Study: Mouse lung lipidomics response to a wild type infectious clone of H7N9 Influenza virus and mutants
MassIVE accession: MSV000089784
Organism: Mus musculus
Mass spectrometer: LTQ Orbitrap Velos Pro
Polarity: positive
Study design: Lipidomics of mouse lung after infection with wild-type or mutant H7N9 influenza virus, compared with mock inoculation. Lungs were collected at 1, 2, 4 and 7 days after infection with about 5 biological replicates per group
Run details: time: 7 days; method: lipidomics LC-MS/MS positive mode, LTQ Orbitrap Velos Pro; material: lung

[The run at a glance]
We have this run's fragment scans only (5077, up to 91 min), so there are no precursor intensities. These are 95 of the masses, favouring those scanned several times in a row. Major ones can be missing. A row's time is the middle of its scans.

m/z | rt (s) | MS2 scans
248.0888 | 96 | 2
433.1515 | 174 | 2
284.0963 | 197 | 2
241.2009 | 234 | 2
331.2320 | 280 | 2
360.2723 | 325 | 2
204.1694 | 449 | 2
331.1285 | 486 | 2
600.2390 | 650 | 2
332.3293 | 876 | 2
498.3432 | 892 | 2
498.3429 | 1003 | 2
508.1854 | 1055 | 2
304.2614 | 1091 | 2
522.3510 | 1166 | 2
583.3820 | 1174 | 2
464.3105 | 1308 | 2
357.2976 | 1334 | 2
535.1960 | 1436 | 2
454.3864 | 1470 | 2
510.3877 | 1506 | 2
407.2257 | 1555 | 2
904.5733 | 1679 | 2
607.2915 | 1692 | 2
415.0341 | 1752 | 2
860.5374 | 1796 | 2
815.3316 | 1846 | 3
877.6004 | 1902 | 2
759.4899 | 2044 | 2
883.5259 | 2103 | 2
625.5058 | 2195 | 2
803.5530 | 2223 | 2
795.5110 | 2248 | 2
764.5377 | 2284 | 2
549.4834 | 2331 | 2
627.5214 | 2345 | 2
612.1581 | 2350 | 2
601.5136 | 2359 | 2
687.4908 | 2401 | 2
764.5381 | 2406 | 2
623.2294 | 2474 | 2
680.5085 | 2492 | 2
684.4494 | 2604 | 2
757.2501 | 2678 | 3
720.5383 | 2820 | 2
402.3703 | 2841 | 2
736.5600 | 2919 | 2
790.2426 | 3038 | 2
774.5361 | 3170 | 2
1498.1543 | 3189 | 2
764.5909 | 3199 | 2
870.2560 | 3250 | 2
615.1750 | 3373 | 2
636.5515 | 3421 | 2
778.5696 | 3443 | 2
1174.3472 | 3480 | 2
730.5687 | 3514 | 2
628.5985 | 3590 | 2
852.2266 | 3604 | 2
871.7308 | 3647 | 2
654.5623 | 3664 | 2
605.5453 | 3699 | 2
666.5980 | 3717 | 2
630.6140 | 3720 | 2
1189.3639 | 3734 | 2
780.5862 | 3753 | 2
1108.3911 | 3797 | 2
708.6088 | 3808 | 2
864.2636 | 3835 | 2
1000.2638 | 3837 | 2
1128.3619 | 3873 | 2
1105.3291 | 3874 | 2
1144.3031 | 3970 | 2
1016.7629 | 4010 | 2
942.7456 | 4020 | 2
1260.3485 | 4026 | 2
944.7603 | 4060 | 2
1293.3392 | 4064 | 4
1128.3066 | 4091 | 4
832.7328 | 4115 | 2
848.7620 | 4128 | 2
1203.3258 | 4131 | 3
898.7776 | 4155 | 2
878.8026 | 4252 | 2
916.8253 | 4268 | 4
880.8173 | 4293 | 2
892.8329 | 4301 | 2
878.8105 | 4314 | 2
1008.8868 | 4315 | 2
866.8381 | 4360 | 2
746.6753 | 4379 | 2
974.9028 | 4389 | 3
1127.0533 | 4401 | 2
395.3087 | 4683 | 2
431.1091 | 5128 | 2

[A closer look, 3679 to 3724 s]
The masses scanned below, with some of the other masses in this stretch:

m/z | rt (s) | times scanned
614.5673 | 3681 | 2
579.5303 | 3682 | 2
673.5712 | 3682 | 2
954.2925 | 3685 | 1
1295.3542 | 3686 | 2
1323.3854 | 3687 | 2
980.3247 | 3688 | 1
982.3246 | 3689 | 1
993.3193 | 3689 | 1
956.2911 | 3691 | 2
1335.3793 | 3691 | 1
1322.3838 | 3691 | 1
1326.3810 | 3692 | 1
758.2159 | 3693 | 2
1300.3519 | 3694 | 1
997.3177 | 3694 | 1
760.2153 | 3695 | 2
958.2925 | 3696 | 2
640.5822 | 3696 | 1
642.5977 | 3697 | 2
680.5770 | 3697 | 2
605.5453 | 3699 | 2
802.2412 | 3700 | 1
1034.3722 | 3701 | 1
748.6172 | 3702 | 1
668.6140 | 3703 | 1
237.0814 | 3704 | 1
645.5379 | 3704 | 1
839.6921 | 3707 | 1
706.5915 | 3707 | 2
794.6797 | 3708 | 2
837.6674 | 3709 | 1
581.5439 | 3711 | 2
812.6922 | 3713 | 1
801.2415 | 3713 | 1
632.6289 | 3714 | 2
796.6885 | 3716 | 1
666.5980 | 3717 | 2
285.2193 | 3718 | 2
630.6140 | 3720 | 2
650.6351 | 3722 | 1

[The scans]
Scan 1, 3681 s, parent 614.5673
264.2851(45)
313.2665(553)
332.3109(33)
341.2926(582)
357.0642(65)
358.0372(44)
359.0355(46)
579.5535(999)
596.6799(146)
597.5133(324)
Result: Tentative composition C37H76NO5+. This scan alone may not settle the call.

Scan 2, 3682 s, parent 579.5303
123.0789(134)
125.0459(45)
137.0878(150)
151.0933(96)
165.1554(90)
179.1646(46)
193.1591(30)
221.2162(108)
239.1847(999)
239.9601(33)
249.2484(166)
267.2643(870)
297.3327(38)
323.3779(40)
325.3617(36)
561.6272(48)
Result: Composition C37H71O4+; not identified further. This scan alone may not settle the call.

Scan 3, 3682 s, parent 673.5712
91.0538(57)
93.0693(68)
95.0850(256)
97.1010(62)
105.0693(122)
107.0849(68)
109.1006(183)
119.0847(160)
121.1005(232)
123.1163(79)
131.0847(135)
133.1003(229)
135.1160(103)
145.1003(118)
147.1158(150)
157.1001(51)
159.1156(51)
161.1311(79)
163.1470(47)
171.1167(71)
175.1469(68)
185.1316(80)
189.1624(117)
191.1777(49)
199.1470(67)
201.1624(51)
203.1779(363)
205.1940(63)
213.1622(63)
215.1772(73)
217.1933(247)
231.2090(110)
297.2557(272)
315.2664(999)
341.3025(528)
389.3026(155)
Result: C43H77O5+; most likely C43H76O5 as [M+H]+. No structure assigned.
Fragment ions:
  91.0538: C7H7+
  93.0693: C7H9+
  95.0850: C7H11+
  97.1010: C7H13+
  105.0693: C8H9+
  107.0849: C8H11+
  109.1006: C8H13+
  119.0847: C9H11+
  121.1005: C9H13+
  123.1163: C9H15+
  131.0847: C10H11+
  133.1003: C10H13+
  135.1160: C10H15+
  145.1003: C11H13+
  147.1158: C11H15+
  157.1001: C12H13+
  159.1156: C12H15+
  161.1311: C12H17+
  163.1470: C12H19+
  171.1167: C13H15+
  175.1469: C13H19+
  185.1316: C14H17+
  189.1624: C14H21+
  191.1777: C14H23+
  199.1470: C15H19+
  201.1624: C15H21+
  203.1779: C15H23+
  205.1940: C15H25+
  213.1622: C16H21+
  217.1933: C16H25+
  231.2090: C17H27+
  297.2557: C22H33+
  315.2664: C22H35O+
  341.3025: C21H41O3+
  389.3026: C25H41O3+

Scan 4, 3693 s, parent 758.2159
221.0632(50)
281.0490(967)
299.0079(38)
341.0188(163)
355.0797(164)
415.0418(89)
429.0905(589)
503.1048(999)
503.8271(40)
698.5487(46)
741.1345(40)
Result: Likely siloxane background ion. This scan alone may not settle the call.

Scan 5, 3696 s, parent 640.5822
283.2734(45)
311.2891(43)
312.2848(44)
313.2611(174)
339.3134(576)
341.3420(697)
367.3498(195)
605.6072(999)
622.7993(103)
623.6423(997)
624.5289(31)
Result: Composition C39H78NO5+; not identified further. This scan alone may not settle the call. Some main peaks are unassigned, so the spectrum may be mixed.

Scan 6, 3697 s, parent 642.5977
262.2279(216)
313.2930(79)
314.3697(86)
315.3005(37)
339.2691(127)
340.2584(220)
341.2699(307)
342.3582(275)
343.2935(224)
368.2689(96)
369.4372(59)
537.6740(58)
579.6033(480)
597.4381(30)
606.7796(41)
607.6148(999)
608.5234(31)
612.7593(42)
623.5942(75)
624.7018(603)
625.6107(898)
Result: Tentative composition C39H80NO5+. Some main peaks are unassigned, so the spectrum may be mixed.

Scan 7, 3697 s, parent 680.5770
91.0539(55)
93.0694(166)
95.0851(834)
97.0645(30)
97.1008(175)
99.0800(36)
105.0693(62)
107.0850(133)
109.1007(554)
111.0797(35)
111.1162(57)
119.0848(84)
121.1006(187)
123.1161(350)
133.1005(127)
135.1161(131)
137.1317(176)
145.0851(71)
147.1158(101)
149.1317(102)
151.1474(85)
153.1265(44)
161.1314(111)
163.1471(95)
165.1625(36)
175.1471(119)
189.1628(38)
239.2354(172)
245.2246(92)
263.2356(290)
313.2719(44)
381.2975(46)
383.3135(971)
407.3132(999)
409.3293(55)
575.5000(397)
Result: Tentative composition C41H78NO6+.
Fragment ions:
  91.0539: C7H7+
  93.0694: C7H9+
  95.0851: C7H11+
  97.1008: C7H13+
  105.0693: C8H9+
  107.0850: C8H11+
  109.1007: C8H13+
  111.1162: C8H15+
  119.0848: C9H11+
  121.1006: C9H13+
  123.1161: C9H15+
  133.1005: C10H13+
  135.1161: C10H15+
  137.1317: C10H17+
  145.0851: C7H13O3+
  147.1158: C11H15+
  149.1317: C11H17+
  151.1474: C11H19+
  153.1265: C10H17O+
  161.1314: C12H17+
  163.1471: C12H19+
  175.1471: C13H19+
  239.2354: C16H31O+
  245.2246: C18H29+
  263.2356: C18H31O+
  313.2719: C19H37O3+
  381.2975: C23H41O4+
  383.3135: C23H43O4+
  407.3132: C25H43O4+
  409.3293: C25H45O4+
  575.5000: C37H67O4+ (C4H11NO2 lost)

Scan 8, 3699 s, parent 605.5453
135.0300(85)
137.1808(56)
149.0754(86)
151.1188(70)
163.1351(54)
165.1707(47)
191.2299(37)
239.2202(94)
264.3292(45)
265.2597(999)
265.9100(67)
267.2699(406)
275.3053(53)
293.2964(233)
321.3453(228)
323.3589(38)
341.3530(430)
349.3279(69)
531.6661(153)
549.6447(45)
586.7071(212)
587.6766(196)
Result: Composition C39H73O4+; not identified further. This scan alone may not settle the call.

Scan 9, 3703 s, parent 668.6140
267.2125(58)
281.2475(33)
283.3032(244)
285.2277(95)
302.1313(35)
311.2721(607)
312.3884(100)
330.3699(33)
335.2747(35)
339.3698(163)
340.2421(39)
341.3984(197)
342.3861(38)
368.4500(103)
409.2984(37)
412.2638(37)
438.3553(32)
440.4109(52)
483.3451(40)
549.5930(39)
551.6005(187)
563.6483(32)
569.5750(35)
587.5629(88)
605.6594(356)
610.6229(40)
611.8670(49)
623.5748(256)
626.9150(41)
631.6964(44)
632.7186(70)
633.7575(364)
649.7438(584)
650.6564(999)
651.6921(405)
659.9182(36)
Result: Tentative composition C41H82NO5+. Some main peaks are unassigned, so the spectrum may be mixed.

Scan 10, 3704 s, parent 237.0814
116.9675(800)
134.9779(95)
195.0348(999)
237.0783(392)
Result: Likely inorganic or metal-containing ion.

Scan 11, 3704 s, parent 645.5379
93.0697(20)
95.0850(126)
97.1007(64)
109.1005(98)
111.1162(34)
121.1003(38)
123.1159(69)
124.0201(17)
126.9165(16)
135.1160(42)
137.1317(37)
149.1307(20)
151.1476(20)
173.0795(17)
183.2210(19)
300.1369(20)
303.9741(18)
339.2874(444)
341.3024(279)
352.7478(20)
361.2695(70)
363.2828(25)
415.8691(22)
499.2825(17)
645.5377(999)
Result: C39H74NaO5+; most likely C39H74O5 as [M+Na]+. No structure assigned.
Fragment ions:
  93.0697: C7H9+
  95.0850: C7H11+
  97.1007: C7H13+
  109.1005: C8H13+
  111.1162: C8H15+
  121.1003: C9H13+
  123.1159: C9H15+
  135.1160: C10H15+
  137.1317: C10H17+
  151.1476: C11H19+
  339.2874: C21H39O3+
  341.3024: C21H41O3+
  361.2695: C21H38NaO3+
  645.5377: C39H74NaO5+ (precursor)

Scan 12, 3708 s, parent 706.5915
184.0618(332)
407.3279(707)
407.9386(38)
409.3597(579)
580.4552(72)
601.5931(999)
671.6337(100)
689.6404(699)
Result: Composition C43H80NO6+; not identified further. This scan alone may not settle the call.

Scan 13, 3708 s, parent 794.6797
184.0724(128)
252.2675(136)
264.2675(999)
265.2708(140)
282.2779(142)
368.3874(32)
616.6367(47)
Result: C48H92NO7+; most likely C48H93NO8 as [M+H-H2O]+. No structure assigned.
Fragment ions:
  252.2675: C17H34N+
  264.2675: C18H34N+
  282.2779: C18H36NO+
  616.6367: C42H82NO+ (C6H10O6 lost)

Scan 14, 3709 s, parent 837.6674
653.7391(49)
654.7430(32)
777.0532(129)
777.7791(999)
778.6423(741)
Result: Tentative composition C47H93N2NaO6P+. What was isolated is the M+2 isotope of that ion.

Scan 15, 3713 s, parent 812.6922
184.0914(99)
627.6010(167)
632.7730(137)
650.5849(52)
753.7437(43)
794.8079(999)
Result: Composition C48H94NO8+; not identified further. This scan alone may not settle the call. Some main peaks are unassigned, so the spectrum may be mixed.

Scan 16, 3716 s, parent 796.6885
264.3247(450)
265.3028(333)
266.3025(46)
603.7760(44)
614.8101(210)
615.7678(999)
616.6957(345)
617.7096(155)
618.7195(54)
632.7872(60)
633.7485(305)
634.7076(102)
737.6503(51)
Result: Tentative composition C48H92NO7+. What was isolated is the M+2 isotope of that ion.

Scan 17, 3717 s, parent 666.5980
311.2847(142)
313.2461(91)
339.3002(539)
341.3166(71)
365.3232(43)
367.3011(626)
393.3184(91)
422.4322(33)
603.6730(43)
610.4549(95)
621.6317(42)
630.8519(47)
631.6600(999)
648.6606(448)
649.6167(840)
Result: Composition C41H80NO5+; not identified further. This scan alone may not settle the call. Some main peaks are unassigned, so the spectrum may be mixed.

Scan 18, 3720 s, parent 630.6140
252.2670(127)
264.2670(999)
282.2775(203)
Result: C42H80NO2+; most likely C42H81NO3 as [M+H-H2O]+. No structure assigned. Likely class: Sphingolipids.
Fragment ions:
  252.2670: C17H34N+
  264.2670: C18H34N+
  282.2775: C18H36NO+

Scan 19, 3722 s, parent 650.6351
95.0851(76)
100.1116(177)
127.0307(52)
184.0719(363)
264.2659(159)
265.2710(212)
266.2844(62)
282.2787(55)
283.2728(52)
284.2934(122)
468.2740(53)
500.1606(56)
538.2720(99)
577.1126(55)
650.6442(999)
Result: Fragments with one fitting formula: 100.1116 C6H14N+, 95.0851 C7H11+. No confident formula. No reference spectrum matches.

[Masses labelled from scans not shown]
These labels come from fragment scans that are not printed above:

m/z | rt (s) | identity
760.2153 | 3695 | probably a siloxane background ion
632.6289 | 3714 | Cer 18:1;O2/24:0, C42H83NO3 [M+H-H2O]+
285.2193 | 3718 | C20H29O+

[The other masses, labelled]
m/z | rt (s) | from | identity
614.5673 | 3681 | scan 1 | tentatively C37H76NO5+
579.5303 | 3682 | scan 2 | probably C37H71O4+
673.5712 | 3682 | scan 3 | probably C43H76O5 [M+H]+
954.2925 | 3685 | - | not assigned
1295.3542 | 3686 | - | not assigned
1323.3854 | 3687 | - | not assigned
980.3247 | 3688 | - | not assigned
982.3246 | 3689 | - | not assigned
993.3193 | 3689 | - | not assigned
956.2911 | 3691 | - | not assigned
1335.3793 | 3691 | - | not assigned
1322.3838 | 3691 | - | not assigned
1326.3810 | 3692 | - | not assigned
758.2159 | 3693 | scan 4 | probably a siloxane background ion
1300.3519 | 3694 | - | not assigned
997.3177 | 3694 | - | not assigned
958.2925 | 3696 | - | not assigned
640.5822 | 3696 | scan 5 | probably C39H78NO5+ (the spectrum may be mixed)
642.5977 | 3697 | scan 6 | tentatively C39H80NO5+ (the spectrum may be mixed)
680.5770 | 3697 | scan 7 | tentatively C41H78NO6+
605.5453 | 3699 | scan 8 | probably C39H73O4+
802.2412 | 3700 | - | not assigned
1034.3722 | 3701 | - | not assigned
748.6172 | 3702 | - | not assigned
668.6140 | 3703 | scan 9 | tentatively C41H82NO5+ (the spectrum may be mixed)
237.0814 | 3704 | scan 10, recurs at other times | probably an inorganic or metal-containing ion (perhaps background, or a peak's tail)
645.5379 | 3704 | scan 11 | probably C39H74O5 [M+Na]+
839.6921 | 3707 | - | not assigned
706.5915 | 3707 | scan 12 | probably C43H80NO6+
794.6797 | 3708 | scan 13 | probably C48H93NO8 [M+H-H2O]+
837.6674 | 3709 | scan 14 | perhaps an isotope peak of C47H93N2NaO6P+
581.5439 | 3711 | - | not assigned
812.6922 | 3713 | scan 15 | probably C48H94NO8+ (the spectrum may be mixed)
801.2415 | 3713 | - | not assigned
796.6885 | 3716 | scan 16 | perhaps an isotope peak of C48H92NO7+
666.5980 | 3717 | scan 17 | probably C41H80NO5+ (the spectrum may be mixed)
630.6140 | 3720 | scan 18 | probably C42H81NO3 [M+H-H2O]+
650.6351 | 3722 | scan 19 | not assigned